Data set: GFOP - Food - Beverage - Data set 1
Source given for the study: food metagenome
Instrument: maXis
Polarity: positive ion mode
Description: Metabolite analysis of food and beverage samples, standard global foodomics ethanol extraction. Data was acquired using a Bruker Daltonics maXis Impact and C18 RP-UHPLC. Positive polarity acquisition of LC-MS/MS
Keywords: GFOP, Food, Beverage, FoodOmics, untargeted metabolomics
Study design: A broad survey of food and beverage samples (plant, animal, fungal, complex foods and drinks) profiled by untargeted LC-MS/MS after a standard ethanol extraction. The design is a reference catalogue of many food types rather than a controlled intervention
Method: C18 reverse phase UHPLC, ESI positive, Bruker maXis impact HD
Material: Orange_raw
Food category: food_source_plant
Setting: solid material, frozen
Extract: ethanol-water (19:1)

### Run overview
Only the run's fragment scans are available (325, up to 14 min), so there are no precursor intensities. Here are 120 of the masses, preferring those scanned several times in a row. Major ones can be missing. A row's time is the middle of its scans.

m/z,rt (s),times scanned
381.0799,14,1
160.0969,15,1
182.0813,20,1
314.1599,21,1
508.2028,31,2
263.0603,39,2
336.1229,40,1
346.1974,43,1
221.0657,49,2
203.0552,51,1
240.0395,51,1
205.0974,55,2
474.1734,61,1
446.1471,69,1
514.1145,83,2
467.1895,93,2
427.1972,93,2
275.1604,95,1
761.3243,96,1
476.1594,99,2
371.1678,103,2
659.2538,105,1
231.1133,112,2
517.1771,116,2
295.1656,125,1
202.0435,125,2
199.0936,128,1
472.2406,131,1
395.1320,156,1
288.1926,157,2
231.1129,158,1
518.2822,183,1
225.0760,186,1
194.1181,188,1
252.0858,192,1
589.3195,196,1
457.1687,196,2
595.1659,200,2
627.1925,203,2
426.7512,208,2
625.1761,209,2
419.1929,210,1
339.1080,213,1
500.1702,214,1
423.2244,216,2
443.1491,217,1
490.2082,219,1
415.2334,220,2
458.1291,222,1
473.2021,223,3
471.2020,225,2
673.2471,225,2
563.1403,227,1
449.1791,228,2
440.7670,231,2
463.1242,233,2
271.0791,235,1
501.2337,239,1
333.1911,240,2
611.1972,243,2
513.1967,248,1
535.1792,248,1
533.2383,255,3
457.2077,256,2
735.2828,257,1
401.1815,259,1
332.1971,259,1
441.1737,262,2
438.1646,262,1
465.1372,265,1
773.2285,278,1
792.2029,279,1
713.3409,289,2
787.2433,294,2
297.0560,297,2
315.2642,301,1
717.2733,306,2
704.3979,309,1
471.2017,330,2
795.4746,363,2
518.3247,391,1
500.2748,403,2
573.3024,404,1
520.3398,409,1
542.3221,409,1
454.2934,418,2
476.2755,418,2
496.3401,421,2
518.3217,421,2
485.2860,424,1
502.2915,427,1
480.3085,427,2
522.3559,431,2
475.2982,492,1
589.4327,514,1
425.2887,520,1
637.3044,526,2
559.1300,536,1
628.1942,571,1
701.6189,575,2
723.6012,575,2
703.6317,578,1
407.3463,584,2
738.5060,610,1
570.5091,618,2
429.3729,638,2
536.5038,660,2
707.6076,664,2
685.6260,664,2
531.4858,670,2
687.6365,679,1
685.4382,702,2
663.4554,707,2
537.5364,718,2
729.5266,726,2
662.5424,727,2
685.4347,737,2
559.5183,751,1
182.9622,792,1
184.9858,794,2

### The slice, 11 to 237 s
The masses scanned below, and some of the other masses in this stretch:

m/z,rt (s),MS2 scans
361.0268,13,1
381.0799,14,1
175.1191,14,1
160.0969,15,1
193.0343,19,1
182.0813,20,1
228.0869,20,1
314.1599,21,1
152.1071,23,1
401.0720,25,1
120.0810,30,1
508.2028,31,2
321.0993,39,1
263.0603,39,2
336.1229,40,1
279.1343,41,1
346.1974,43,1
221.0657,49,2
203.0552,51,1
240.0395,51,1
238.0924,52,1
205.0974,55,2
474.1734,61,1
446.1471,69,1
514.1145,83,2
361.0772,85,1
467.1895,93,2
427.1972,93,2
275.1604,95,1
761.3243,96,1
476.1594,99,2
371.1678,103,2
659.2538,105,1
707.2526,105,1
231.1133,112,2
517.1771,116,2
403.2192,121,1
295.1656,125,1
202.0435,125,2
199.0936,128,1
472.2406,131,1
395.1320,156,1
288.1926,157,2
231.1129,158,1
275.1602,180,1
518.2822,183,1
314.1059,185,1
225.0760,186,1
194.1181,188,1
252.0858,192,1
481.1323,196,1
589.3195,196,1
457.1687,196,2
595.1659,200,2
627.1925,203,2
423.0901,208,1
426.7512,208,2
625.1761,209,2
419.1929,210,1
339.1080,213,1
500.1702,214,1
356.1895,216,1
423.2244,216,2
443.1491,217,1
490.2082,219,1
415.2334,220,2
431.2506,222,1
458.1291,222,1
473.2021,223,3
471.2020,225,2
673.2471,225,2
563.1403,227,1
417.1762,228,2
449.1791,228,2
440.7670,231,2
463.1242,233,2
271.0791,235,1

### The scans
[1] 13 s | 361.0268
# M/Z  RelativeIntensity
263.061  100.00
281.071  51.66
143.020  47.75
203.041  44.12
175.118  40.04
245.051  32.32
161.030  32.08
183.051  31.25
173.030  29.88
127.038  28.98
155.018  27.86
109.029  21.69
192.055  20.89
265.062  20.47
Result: Likely inorganic or metal-containing ion. A better scan would help confirm this. (p = 0.78)

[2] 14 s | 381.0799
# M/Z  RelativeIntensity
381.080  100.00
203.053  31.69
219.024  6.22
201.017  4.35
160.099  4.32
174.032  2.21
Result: Ion C15H18NaO10+, likely [M+Na]+ of C15H18O10; structure open. (p = 0.78).
Candidates for C15H18O10 [M+Na]+, with the chance of each: Cc1cc(O)c(C=O)c(O)c1C(=O)OC1OC(CO)C(O)C(O)C1O (in silico), p=0.09; Cc1c(O)cc(O)c(C=O)c1C(=O)OC1OC(CO)C(O)C(O)C1O (in silico), p=0.03; Cc1c(O)cc(C(=O)OC2OC(CO)C(O)C(O)C2O)c(C=O)c1O (in silico), p=0.03; not listed, p=0.85
Fragment ions: 381.080 C15H18NaO10+ precursor; 203.053 C6H12NaO6+ (loss of C9H6O4); 201.017 C9H6NaO4+ (loss of C6H12O6)

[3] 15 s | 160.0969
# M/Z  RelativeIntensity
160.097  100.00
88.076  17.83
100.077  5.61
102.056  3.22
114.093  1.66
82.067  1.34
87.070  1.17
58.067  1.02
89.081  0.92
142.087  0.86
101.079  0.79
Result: Ion C7H14NO3+, likely [M+H]+ of C7H13NO3; structure open. (p = 0.83).
Fragment ions: 160.097 C7H14NO3+ precursor; 142.087 C7H12NO2+ (loss of H2O); 102.056 C4H8NO2+ (loss of C3H6O); 100.077 C5H10NO+ (loss of C2H4O2); 88.076 C4H10NO+ (loss of C3H4O2)

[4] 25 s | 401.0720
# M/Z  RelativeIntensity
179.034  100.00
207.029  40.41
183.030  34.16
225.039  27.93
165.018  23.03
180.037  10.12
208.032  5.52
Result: Ion formula probably C16H17O12+. (p = 0.84).
Fragment ions: 225.039 C10H9O6+ (loss of C6H8O6); 207.029 C10H7O5+ (loss of C6H10O7); 183.030 C8H7O5+; 179.034 C9H7O4+; 165.018 C8H5O4+

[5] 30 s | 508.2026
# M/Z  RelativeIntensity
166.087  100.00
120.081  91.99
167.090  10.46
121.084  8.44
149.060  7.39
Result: Ion formula probably C21H34NO13+. This ion alone may not settle the call. (p = 0.73).
Fragment ions: 166.087 C9H12NO2+; 149.060 C9H9O2+; 120.081 C8H10N+

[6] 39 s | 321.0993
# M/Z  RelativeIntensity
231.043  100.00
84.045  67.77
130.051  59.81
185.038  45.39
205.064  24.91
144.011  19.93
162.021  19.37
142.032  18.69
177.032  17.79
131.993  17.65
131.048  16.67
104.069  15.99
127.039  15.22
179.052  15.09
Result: By mass alone: 127.039 C6H7O3+, 84.045 C4H6NO+. Often a marker: 84.045 (glutamate or glutamine fragment); isomers are possible.

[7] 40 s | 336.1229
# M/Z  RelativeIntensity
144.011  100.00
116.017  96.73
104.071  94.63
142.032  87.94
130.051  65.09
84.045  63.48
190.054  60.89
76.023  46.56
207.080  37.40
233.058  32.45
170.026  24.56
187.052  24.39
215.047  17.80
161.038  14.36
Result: Likely Glutathione ethyl ester, CCOC(=O)CNC(=O)C(CS)NC(=O)CCC(N)C(=O)O or a close isomer (C12H21N3O6S, [M+H]+). (p = 0.78).
Fragment ions: 207.080 C7H15N2O3S+ (loss of C5H7NO3); 190.054 C7H12NO3S+ (loss of C5H10N2O3); 161.038 C5H9N2O2S+ (loss of C7H13NO4); 144.011 C5H6NO2S+ (loss of C7H16N2O4); 142.032 C6H8NOS+ (loss of C6H14N2O5); 130.051 C5H8NO3+; 116.017 C4H6NOS+; 104.071 C4H10NO2+; 84.045 C4H6NO+

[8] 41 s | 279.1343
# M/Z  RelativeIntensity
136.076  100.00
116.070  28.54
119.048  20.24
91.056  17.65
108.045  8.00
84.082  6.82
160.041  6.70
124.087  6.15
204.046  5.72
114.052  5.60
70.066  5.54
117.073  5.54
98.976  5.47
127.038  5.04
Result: [M+H]+ of C14H18N2O4; a weak lead is tyrosyl-proline, NC(Cc1ccc(O)cc1)C(=O)N1CCCC1C(=O)O or something close to it. (p = 0.67). Class: Carboxylic acids and derivatives. A better scan would help confirm this.
Candidates for C14H18N2O4 [M+H]+, with the chance of each: tyrosyl-proline, NC(Cc1ccc(O)cc1)C(=O)N1CCCC1C(=O)O, p=0.48; not listed, p=0.52
Fragment ions: 136.076 C8H10NO+ (loss of C6H9NO3); 116.070 C5H10NO2+ (loss of C9H9NO2); 108.045 C6H6NO+ (loss of C8H13NO3)

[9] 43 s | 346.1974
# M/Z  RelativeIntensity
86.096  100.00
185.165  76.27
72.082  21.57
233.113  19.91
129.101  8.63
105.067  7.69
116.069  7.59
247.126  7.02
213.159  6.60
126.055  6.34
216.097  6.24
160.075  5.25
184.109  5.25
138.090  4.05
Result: Ion C15H28N3O6+, likely [M+H]+ of C15H27N3O6; structure open. (p = 0.97). Class: Polypeptides.
Fragment ions: 233.113 C9H17N2O5+ (loss of C6H11NO); 213.159 C11H21N2O2+ (loss of C4H7NO4); 185.165 C10H21N2O+ (loss of C5H7NO5); 184.109 C8H14N3O2+ (loss of C7H14O4); 160.075 C10H10NO+; 126.055 C6H8NO2+; 105.067 C3H9N2O2+; 86.096 C5H12N+

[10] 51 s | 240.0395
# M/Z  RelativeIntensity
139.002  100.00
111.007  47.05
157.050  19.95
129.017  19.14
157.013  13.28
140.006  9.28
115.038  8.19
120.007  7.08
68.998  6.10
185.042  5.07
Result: By mass alone: 111.007 C5H3O3+.

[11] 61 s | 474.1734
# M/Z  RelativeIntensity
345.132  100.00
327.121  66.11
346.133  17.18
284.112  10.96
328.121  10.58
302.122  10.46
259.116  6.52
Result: Likely Folinic acid, Nc1nc(=O)c2c([nH]1)NCC(CNc1ccc(C(=O)NC(CCC(=O)O)C(=O)O)cc1)N2C=O (C20H23N7O7, [M+H]+). (p = 0.75).
Candidates for C20H23N7O7 [M+H]+, with the chance of each: Folinic acid, Nc1nc(=O)c2c([nH]1)NCC(CNc1ccc(C(=O)NC(CCC(=O)O)C(=O)O)cc1)N2C=O, p=0.75; CN1C(=O)c2nc(N)nc(=O)n2CC1CNc1ccc(C(=O)NC(CCC(=O)O)C(=O)O)cc1, p=0.05; 10-Formyltetrahydrofolate, Nc1nc2c(c(=O)[nH]1)NC(CN(C=O)c1ccc(C(=O)NC(CCC(=O)O)C(=O)O)cc1)CN2, p=0.03; not listed, p=0.17
Fragment ions: 345.132 C15H17N6O4+ (loss of C5H7NO3); 328.121 C19H14N5O+; 327.121 C15H15N6O3+ (loss of C5H9NO4); 302.122 C9H16N7O5+ (loss of C11H8O2); 284.112 C11H16N4O5+•; 259.116 C8H15N6O4+

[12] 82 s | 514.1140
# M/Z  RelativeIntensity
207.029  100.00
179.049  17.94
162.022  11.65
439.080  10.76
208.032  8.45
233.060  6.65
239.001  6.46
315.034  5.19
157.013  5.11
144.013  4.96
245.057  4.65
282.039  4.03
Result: Ion formula probably C20H24N3O11S+. (p = 0.66).
Fragment ions: 439.080 C18H19N2O9S+ (loss of C2H5NO2); 315.034 C12H11O10+ (loss of C8H13N3OS); 282.039 C7H12N3O7S+; 239.001 C10H7O5S+; 207.029 C10H7O5+; 162.022 C5H8NO3S+; 157.013 C6H5O5+; 144.013 C5H6NO2S+

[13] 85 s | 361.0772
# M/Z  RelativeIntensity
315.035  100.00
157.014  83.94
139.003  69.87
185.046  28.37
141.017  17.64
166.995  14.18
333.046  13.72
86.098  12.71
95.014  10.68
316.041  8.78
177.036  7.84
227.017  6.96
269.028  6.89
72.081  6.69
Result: Losses from the precursor: C2H4 to 333.046, C2H6O to 315.035, C6H8O6 to 185.046. By mass alone: 157.014 C6H5O5+, 72.081 C4H10N+.

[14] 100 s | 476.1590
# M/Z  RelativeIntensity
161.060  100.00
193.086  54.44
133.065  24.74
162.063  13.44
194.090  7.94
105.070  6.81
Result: Ion formula probably C20H30NO10S+. (p = 0.69).
Fragment ions: 193.086 C11H13O3+; 161.060 C10H9O2+; 133.065 C9H9O+; 105.070 C8H9+

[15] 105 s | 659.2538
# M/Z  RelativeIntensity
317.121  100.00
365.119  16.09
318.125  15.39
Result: Ion C28H44NaO16+, likely [M+Na]+ of C28H44O16; structure open. (p = 0.80).
Fragment ions: 317.121 C12H22NaO8+

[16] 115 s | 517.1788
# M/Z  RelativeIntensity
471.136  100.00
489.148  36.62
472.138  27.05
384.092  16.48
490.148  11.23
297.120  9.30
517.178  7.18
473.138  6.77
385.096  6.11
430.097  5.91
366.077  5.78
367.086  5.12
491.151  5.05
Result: Losses from the precursor: C2H4 to 489.148, C2H6O to 471.136.

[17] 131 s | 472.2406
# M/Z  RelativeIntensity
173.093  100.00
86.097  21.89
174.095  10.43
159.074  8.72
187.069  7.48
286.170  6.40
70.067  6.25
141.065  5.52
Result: By mass alone: 173.093 C7H13N2O3+, 86.097 C5H12N+. Often a marker: 86.097 (leucine or isoleucine immonium); isomers are possible.

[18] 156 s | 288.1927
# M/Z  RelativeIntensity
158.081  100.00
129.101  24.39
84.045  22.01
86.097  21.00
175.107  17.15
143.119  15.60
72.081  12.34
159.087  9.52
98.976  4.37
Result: Ion C13H26N3O4+, likely [M+H]+ of C13H25N3O4; structure open. (p = 0.98).
Fragment ions: 175.107 C7H15N2O3+ (loss of C6H11NO); 158.081 C7H12NO3+ (loss of C6H14N2O); 143.119 C7H15N2O+ (loss of C6H11NO3); 86.097 C5H12N+; 84.045 C4H6NO+; 72.081 C4H10N+

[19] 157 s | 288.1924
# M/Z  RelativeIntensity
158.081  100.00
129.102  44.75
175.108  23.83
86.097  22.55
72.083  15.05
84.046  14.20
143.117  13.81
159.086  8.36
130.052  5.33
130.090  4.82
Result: Ion formula probably C13H26N3O4+. This ion alone may not settle the call. (p = 0.66).
Fragment ions: 175.108 C7H15N2O3+ (loss of C6H11NO); 158.081 C7H12NO3+ (loss of C6H14N2O); 129.102 C6H13N2O+ (loss of C7H13NO3); 86.097 C5H12N+

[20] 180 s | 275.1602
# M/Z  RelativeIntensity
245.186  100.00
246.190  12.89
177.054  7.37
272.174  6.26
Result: Ion formula probably C12H23N2O5+. A better scan would help confirm this. Much of the strong signal is not assigned to this ion.

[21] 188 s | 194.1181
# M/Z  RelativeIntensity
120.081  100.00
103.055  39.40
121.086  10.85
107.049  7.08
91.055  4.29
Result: Tentatively Ethyl L-phenylalanate, CCOC(=O)C(N)Cc1ccccc1 (C11H15NO2, [M+H]+). (p = 0.63).
Candidates for C11H15NO2 [M+H]+, with the chance of each: Ethyl L-phenylalanate, CCOC(=O)C(N)Cc1ccccc1, p=0.63; not listed, p=0.37
Fragment ions: 120.081 C8H10N+ (loss of C3H6O2); 107.049 C7H7O+ (loss of C4H9NO); 103.055 C8H7+ (loss of C3H9NO2); 91.055 C7H7+ (loss of C4H9NO2)

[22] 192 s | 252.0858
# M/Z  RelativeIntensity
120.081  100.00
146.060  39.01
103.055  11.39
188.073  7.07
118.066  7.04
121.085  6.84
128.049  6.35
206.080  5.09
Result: Tentatively n-carboxyacetyl-d-phenylalanine, O=C(O)CC(=O)NC(Cc1ccccc1)C(=O)O (C12H13NO5, [M+H]+). (p = 0.52).
Candidates for C12H13NO5 [M+H]+, with the chance of each: n-carboxyacetyl-d-phenylalanine, O=C(O)CC(=O)NC(Cc1ccccc1)C(=O)O, p=0.52; not listed, p=0.48
Fragment ions: 146.060 C9H8NO+ (loss of C3H6O4); 120.081 C8H10N+ (loss of C4H4O5); 118.066 C8H8N+ (loss of C4H6O5); 103.055 C8H7+ (loss of C4H7NO5)

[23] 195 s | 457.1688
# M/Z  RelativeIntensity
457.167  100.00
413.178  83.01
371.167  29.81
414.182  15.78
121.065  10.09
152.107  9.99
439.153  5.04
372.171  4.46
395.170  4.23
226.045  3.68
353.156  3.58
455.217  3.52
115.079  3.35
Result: By mass alone: 152.107 C9H14NO+, 121.065 C8H9O+.

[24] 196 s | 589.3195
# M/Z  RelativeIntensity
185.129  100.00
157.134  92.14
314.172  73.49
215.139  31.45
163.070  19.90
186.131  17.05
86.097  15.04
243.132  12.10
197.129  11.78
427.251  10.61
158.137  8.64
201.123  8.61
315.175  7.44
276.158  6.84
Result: Candidate ion formulas, none certain: C25H45N6O10+ 0.17. By mass alone: 157.134 C8H17N2O+, 86.097 C5H12N+. Often a marker: 86.097 (leucine or isoleucine immonium); isomers are possible.

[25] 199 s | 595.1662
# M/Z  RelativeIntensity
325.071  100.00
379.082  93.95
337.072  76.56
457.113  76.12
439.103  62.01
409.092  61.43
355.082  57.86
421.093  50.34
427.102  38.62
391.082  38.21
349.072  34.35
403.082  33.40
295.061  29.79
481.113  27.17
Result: Vicenin 2, C27H30O15, [M+H]+, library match (level 2). SMILES O=c1cc(-c2ccc(O)cc2)oc2c(C3OC(CO)C(O)C(O)C3O)c(O)c(C3OC(CO)C(O)C(O)C3O)c(O)c12 The isomer 5,7-dihydroxy-3-(4-hydroxyphenyl)-6,8-bis[3,4,5-trihydroxy-6-(hydroxymethyl)oxan-2-yl]chromen-4-one (O=c1c(-c2ccc(O)cc2)coc2c(C3OC(CO)C(O)C(O)C3O)c(O)c(C3OC(CO)C(O)C(O)C3O)c(O)c12) fits about as well.
Fragment ions: 481.113 C25H21O10+; 457.113 C23H21O10+ (loss of C4H10O5); 427.102 C22H19O9+ (loss of C5H12O6); 355.082 C19H15O7+; 337.072 C19H13O6+; 325.071 C18H13O6+; 295.061 C17H11O5+

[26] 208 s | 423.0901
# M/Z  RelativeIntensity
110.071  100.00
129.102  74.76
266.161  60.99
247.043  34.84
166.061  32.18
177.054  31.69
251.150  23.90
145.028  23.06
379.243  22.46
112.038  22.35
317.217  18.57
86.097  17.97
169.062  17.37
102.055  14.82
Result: By mass alone: 129.102 C6H13N2O+, 110.071 C5H8N3+, 102.055 C4H8NO2+, 86.097 C5H12N+. Often a marker: 110.071 (histidine immonium), 86.097 (leucine or isoleucine immonium); isomers are possible.

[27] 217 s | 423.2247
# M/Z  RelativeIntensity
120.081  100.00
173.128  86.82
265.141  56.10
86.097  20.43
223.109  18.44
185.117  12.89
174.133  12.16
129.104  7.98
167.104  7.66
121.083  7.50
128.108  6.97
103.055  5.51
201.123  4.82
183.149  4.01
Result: Ion C20H31N4O6+, likely [M+H]+ of C20H30N4O6; structure open. (p = 0.98).
Fragment ions: 265.141 C10H21N2O6+ (loss of C10H10N2); 223.109 C11H15N2O3+; 201.123 C9H17N2O3+; 185.117 C10H17O3+; 183.149 C10H19N2O+; 173.128 C8H17N2O2+; 128.108 C7H14NO+; 120.081 C8H10N+; 103.055 C8H7+; 86.097 C5H12N+

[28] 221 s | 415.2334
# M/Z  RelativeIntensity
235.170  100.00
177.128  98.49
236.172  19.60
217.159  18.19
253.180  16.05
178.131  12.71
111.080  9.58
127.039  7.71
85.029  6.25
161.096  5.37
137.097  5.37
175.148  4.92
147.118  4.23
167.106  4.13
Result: Level 3: related to the [M+H-H2O]+ ion of a known compound, CC(=O)CCC1=C(C)C(OC2OC(CO)C(O)C(O)C2O)C(O)CC1(C)C, with +C2H4O (+44.0262 Da). (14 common, 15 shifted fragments) That gives C21H35O8+. Treat the relationship as a lead only.
Fragment ions: 253.180 C15H25O3+ (loss of C6H10O5); 235.170 C15H23O2+ (loss of C6H12O6); 217.159 C15H21O+ (loss of C6H14O7); 177.128 C12H17O+; 161.096 C11H13O+; 147.118 C11H15+; 137.097 C9H13O+; 127.039 C6H7O3+; 111.080 C7H11O+; 85.029 C4H5O2+

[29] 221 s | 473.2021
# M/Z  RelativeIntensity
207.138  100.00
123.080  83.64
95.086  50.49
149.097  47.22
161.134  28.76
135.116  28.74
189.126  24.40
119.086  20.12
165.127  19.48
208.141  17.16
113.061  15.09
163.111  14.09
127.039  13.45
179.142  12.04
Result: Ion C22H33O11+, likely [M+H]+ of C22H32O11; structure open. (p = 0.91).
Fragment ions: 207.138 C13H19O2+; 165.127 C11H17O+; 163.111 C11H15O+; 149.097 C10H13O+; 135.116 C10H15+; 127.039 C6H7O3+; 123.080 C8H11O+; 119.086 C9H11+; 95.086 C7H11+

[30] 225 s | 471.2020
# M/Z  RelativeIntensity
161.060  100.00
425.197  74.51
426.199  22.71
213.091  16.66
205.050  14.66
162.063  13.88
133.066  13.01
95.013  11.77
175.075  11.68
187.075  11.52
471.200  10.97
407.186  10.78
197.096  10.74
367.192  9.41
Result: Tentative: Limonin (C26H30O8, [M+H]+), CC1(C)OC2CC(=O)OCC23C1CC(=O)C1(C)C3CCC2(C)C(c3ccoc3)OC(=O)C3OC321, or a close isomer.
Fragment ions: 471.200 C26H31O8+ precursor; 425.197 C25H29O6+ (loss of CH2O2); 407.186 C25H27O5+ (loss of CH2O2 + H2O); 367.192 C23H27O4+ (loss of C3H4O4); 213.091 C14H13O2+; 205.050 C11H9O4+; 197.096 C14H13O+; 187.075 C12H11O2+; 175.075 C11H11O2+; 161.060 C10H9O2+; 133.066 C9H9O+; 95.013 C5H3O2+

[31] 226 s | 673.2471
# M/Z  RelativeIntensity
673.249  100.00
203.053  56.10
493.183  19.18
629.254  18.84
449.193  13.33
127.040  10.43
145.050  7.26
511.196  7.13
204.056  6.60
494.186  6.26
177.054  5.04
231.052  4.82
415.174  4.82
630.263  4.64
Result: [M+Na]+ of C32H42O14; a weak lead is CC1(C)OC2CC(=O)OCC23C1CC(=O)C1(C)C3CCC(C)(C(OC2OC(CO)C(O)C(O)C2O)c2ccoc2)C12OC2C(=O)O or something close to it. (p = 0.53).
Fragment ions: 673.249 C32H42NaO14+ precursor; 511.196 C26H32NaO9+ (loss of C6H10O5); 493.183 C26H30NaO8+ (loss of C6H12O6); 449.193 C25H30NaO6+; 415.174 C21H28NaO7+; 203.053 C6H12NaO6+; 145.050 C6H9O4+; 127.040 C6H7O3+

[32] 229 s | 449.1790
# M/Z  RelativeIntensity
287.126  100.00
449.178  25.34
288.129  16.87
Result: Ion C21H30NaO9+, likely [M+Na]+ of C21H30O9; structure open. (p = 0.93).
Fragment ions: 449.178 C21H30NaO9+ precursor; 287.126 C15H20NaO4+ (loss of C6H10O5)

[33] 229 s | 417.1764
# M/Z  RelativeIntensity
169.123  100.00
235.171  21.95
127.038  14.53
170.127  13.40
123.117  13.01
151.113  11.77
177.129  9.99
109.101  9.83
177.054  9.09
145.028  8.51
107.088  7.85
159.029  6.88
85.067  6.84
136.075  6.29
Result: Ion C19H29O10+, likely [M+H]+ of C19H28O10; structure open. A better scan would help confirm this. (p = 0.70).
Fragment ions: 177.129 C12H17O+; 177.054 C10H9O3+; 169.123 C10H17O2+; 159.029 C6H7O5+; 145.028 C9H5O2+; 127.038 C6H7O3+; 123.117 C9H15+; 109.101 C8H13+

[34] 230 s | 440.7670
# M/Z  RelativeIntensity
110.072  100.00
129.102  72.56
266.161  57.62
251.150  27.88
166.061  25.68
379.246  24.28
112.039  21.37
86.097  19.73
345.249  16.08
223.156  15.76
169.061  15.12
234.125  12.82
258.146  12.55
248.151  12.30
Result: By mass alone: 169.061 C7H9N2O3+, 129.102 C6H13N2O+, 112.039 C5H6NO2+, 110.072 C5H8N3+, 86.097 C5H12N+. Often a marker: 110.072 (histidine immonium), 86.097 (leucine or isoleucine immonium); isomers are possible.

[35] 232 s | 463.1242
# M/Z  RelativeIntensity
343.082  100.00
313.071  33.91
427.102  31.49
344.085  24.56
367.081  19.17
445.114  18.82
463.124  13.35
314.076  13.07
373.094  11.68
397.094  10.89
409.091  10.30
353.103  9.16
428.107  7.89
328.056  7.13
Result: C22H22O11, [M+H]+: Scoparin or an isomer (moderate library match). COc1cc(-c2cc(=O)c3c(O)cc(O)c(C4OC(CO)C(O)C(O)C4O)c3o2)ccc1O Could also be Isoscoparin (COc1cc(-c2cc(=O)c3c(O)c(C4OC(CO)C(O)C(O)C4O)c(O)cc3o2)ccc1O).
Fragment ions: 463.124 C22H23O11+ precursor; 445.114 C22H21O10+ (loss of H2O); 427.102 C22H19O9+ (loss of 2 H2O); 373.094 C19H17O8+ (loss of C3H6O3); 367.081 C20H15O7+; 353.103 C20H17O6+ (loss of C2H6O5); 343.082 C18H15O7+ (loss of C4H8O4); 313.071 C17H13O6+ (loss of C5H10O5)

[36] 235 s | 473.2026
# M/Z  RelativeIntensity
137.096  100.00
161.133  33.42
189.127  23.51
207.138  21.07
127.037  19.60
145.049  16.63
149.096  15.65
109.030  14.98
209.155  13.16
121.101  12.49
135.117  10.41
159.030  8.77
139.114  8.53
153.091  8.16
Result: Ion C22H33O11+, likely [M+H]+ of C22H32O11; structure open. (p = 0.85).
Candidates for C22H32O11 [M+H]+, with the chance of each: CC1=CC(=O)CC(C)(C)C1C=CC(CO)OC1OC(COC(=O)CC(=O)O)C(O)C(O)C1O (in silico), p=0.12; not listed, p=0.88
Fragment ions: 209.155 C13H21O2+; 207.138 C13H19O2+; 189.127 C13H17O+; 161.133 C12H17+; 159.030 C6H7O5+; 153.091 C9H13O2+; 149.096 C10H13O+; 145.049 C6H9O4+; 137.096 C9H13O+; 135.117 C10H15+; 121.101 C9H13+

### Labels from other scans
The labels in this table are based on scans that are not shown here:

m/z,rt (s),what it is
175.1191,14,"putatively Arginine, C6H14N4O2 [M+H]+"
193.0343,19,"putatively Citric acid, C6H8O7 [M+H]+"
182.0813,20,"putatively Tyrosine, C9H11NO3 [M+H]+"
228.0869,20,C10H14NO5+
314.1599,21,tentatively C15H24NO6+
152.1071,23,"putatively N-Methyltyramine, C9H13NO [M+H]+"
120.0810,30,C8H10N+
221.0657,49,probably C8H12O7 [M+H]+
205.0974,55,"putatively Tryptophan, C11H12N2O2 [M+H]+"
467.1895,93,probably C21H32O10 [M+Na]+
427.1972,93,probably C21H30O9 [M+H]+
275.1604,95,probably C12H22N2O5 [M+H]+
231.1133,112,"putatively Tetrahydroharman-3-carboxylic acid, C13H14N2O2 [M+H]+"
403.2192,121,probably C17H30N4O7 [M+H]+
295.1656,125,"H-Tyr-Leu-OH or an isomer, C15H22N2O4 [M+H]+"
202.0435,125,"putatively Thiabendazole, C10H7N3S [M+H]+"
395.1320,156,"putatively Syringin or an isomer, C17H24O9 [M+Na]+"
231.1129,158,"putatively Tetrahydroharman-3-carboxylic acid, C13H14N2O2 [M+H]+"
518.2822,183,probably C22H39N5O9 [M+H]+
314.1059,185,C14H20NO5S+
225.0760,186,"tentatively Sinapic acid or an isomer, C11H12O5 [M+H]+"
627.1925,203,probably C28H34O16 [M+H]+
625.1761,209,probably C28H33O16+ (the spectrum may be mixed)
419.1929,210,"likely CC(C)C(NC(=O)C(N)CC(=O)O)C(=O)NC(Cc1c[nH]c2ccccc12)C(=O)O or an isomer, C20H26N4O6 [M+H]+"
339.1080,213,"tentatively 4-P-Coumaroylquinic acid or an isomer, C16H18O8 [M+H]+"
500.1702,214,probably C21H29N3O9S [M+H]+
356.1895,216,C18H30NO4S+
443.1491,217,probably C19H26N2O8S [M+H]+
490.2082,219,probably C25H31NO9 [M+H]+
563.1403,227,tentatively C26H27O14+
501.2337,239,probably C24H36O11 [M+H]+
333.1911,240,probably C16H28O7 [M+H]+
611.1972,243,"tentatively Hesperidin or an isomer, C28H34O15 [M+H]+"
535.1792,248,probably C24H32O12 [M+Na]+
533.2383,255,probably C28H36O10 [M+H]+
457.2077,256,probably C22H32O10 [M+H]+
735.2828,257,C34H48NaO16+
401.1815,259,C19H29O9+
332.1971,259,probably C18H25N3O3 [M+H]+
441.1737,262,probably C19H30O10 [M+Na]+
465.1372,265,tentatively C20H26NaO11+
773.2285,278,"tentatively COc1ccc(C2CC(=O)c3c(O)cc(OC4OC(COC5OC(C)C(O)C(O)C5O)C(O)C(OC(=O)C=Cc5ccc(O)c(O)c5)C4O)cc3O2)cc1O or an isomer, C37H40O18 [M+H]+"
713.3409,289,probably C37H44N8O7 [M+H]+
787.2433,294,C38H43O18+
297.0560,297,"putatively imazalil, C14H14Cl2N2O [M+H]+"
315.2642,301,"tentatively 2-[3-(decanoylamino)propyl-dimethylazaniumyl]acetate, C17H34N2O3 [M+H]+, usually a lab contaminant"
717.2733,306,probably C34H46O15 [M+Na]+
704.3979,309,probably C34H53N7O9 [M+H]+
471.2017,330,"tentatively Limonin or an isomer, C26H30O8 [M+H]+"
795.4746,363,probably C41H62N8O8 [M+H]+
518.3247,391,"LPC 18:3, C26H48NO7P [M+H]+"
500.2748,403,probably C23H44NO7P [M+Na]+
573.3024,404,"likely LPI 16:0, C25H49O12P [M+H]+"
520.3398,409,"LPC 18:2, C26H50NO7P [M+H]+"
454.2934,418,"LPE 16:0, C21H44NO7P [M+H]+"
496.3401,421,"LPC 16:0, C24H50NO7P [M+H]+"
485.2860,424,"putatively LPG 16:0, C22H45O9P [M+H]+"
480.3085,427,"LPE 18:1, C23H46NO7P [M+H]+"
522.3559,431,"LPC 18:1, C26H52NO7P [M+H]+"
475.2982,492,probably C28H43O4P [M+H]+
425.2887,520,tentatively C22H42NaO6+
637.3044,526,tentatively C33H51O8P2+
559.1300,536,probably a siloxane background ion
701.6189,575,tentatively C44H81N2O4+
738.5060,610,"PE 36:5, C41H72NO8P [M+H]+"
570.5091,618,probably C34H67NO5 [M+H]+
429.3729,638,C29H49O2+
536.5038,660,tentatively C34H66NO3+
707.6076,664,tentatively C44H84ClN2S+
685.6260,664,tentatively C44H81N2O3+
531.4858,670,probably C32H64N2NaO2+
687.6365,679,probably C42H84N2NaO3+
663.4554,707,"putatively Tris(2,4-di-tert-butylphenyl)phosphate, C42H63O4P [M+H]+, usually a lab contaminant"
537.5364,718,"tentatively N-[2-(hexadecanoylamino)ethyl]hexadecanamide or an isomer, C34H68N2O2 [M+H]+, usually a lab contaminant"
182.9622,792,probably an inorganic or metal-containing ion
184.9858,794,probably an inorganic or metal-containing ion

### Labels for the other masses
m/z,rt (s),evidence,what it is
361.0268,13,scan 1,probably an inorganic or metal-containing ion
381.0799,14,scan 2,probably C15H18O10 [M+Na]+
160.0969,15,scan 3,probably C7H13NO3 [M+H]+
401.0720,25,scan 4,tentatively C16H17O12+
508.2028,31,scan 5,tentatively C21H34NO13+
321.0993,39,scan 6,unknown
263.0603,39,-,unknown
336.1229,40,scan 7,"likely Glutathione ethyl ester or an isomer, C12H21N3O6S [M+H]+"
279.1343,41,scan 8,"tentatively tyrosyl-proline or an isomer, C14H18N2O4 [M+H]+"
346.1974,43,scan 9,probably C15H27N3O6 [M+H]+
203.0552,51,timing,probably [M+H-H2O]+ of the molecule that gives 221.0657 (C8H12O7)
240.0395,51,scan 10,unknown
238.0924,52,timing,probably [M+NH4]+ of the molecule that gives 221.0657 (C8H12O7)
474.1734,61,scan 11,"likely Folinic acid, C20H23N7O7 [M+H]+"
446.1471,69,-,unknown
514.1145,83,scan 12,tentatively C20H24N3O11S+
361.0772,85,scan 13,unknown
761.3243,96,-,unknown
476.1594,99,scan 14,tentatively C20H30NO10S+
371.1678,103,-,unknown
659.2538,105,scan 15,probably C28H44O16 [M+Na]+
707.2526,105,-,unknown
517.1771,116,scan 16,unknown
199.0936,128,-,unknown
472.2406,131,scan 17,unknown
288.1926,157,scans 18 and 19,probably C13H25N3O4 [M+H]+
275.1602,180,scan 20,tentatively C12H23N2O5+ (the spectrum may be mixed)
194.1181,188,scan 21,"tentatively Ethyl L-phenylalanate, C11H15NO2 [M+H]+"
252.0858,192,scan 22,"tentatively n-carboxyacetyl-d-phenylalanine, C12H13NO5 [M+H]+"
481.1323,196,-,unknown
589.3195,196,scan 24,unknown
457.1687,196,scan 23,unknown
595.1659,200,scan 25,"putatively Vicenin 2 or an isomer, C27H30O15 [M+H]+"
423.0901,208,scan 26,unknown
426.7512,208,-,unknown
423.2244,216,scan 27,probably C20H30N4O6 [M+H]+
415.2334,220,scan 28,C21H35O8+
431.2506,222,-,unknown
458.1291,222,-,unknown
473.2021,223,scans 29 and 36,probably C22H32O11 [M+H]+
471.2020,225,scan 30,"tentatively Limonin or an isomer, C26H30O8 [M+H]+"
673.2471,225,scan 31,"tentatively CC1(C)OC2CC(=O)OCC23C1CC(=O)C1(C)C3CCC(C)(C(OC2OC(CO)C(O)C(O)C2O)c2ccoc2)C12OC2C(=O)O or an isomer, C32H42O14 [M+Na]+"
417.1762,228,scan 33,probably C19H28O10 [M+H]+
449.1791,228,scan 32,probably C21H30O9 [M+Na]+
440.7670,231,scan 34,unknown
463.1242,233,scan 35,"tentatively Scoparin or an isomer, C22H22O11 [M+H]+"
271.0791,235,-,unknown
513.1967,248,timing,probably [M+H]+ of the molecule that gives 535.1792 (C24H32O12)
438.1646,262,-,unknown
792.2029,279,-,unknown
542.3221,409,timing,probably [M+Na]+ of the molecule that gives 520.3398 (LPC 18:2)
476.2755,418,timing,probably [M+Na]+ of the molecule that gives 454.2934 (LPE 16:0)
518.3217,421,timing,probably [M+Na]+ of the molecule that gives 496.3401 (LPC 16:0)
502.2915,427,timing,probably [M+Na]+ of the molecule that gives 480.3085 (LPE 18:1)
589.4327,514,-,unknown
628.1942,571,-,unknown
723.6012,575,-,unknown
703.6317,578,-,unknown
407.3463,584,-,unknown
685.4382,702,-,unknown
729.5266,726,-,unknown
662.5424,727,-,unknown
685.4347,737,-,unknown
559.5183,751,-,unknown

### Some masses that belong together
- At 49 s, 3 masses probably come from one molecule, C8H12O7: 221.0657 [M+H]+, 238.0924 [M+NH4]+ and 203.0552 [M+H-H2O]+.
- At 248 s, 2 masses probably come from one molecule, C24H32O12: 535.1792 [M+Na]+ and 513.1967 [M+H]+.
- At 409 s, 2 masses probably come from one molecule, LPC 18:2 (C26H50NO7P): 520.3398 [M+H]+ and 542.3221 [M+Na]+.
- At 418 s, 2 masses probably come from one molecule, LPE 16:0 (C21H44NO7P): 454.2934 [M+H]+ and 476.2755 [M+Na]+.
- At 421 s, 2 masses probably come from one molecule, LPC 16:0 (C24H50NO7P): 496.3401 [M+H]+ and 518.3217 [M+Na]+.
- At 427 s, 2 masses probably come from one molecule, LPE 18:1 (C23H46NO7P): 480.3085 [M+H]+ and 502.2915 [M+Na]+.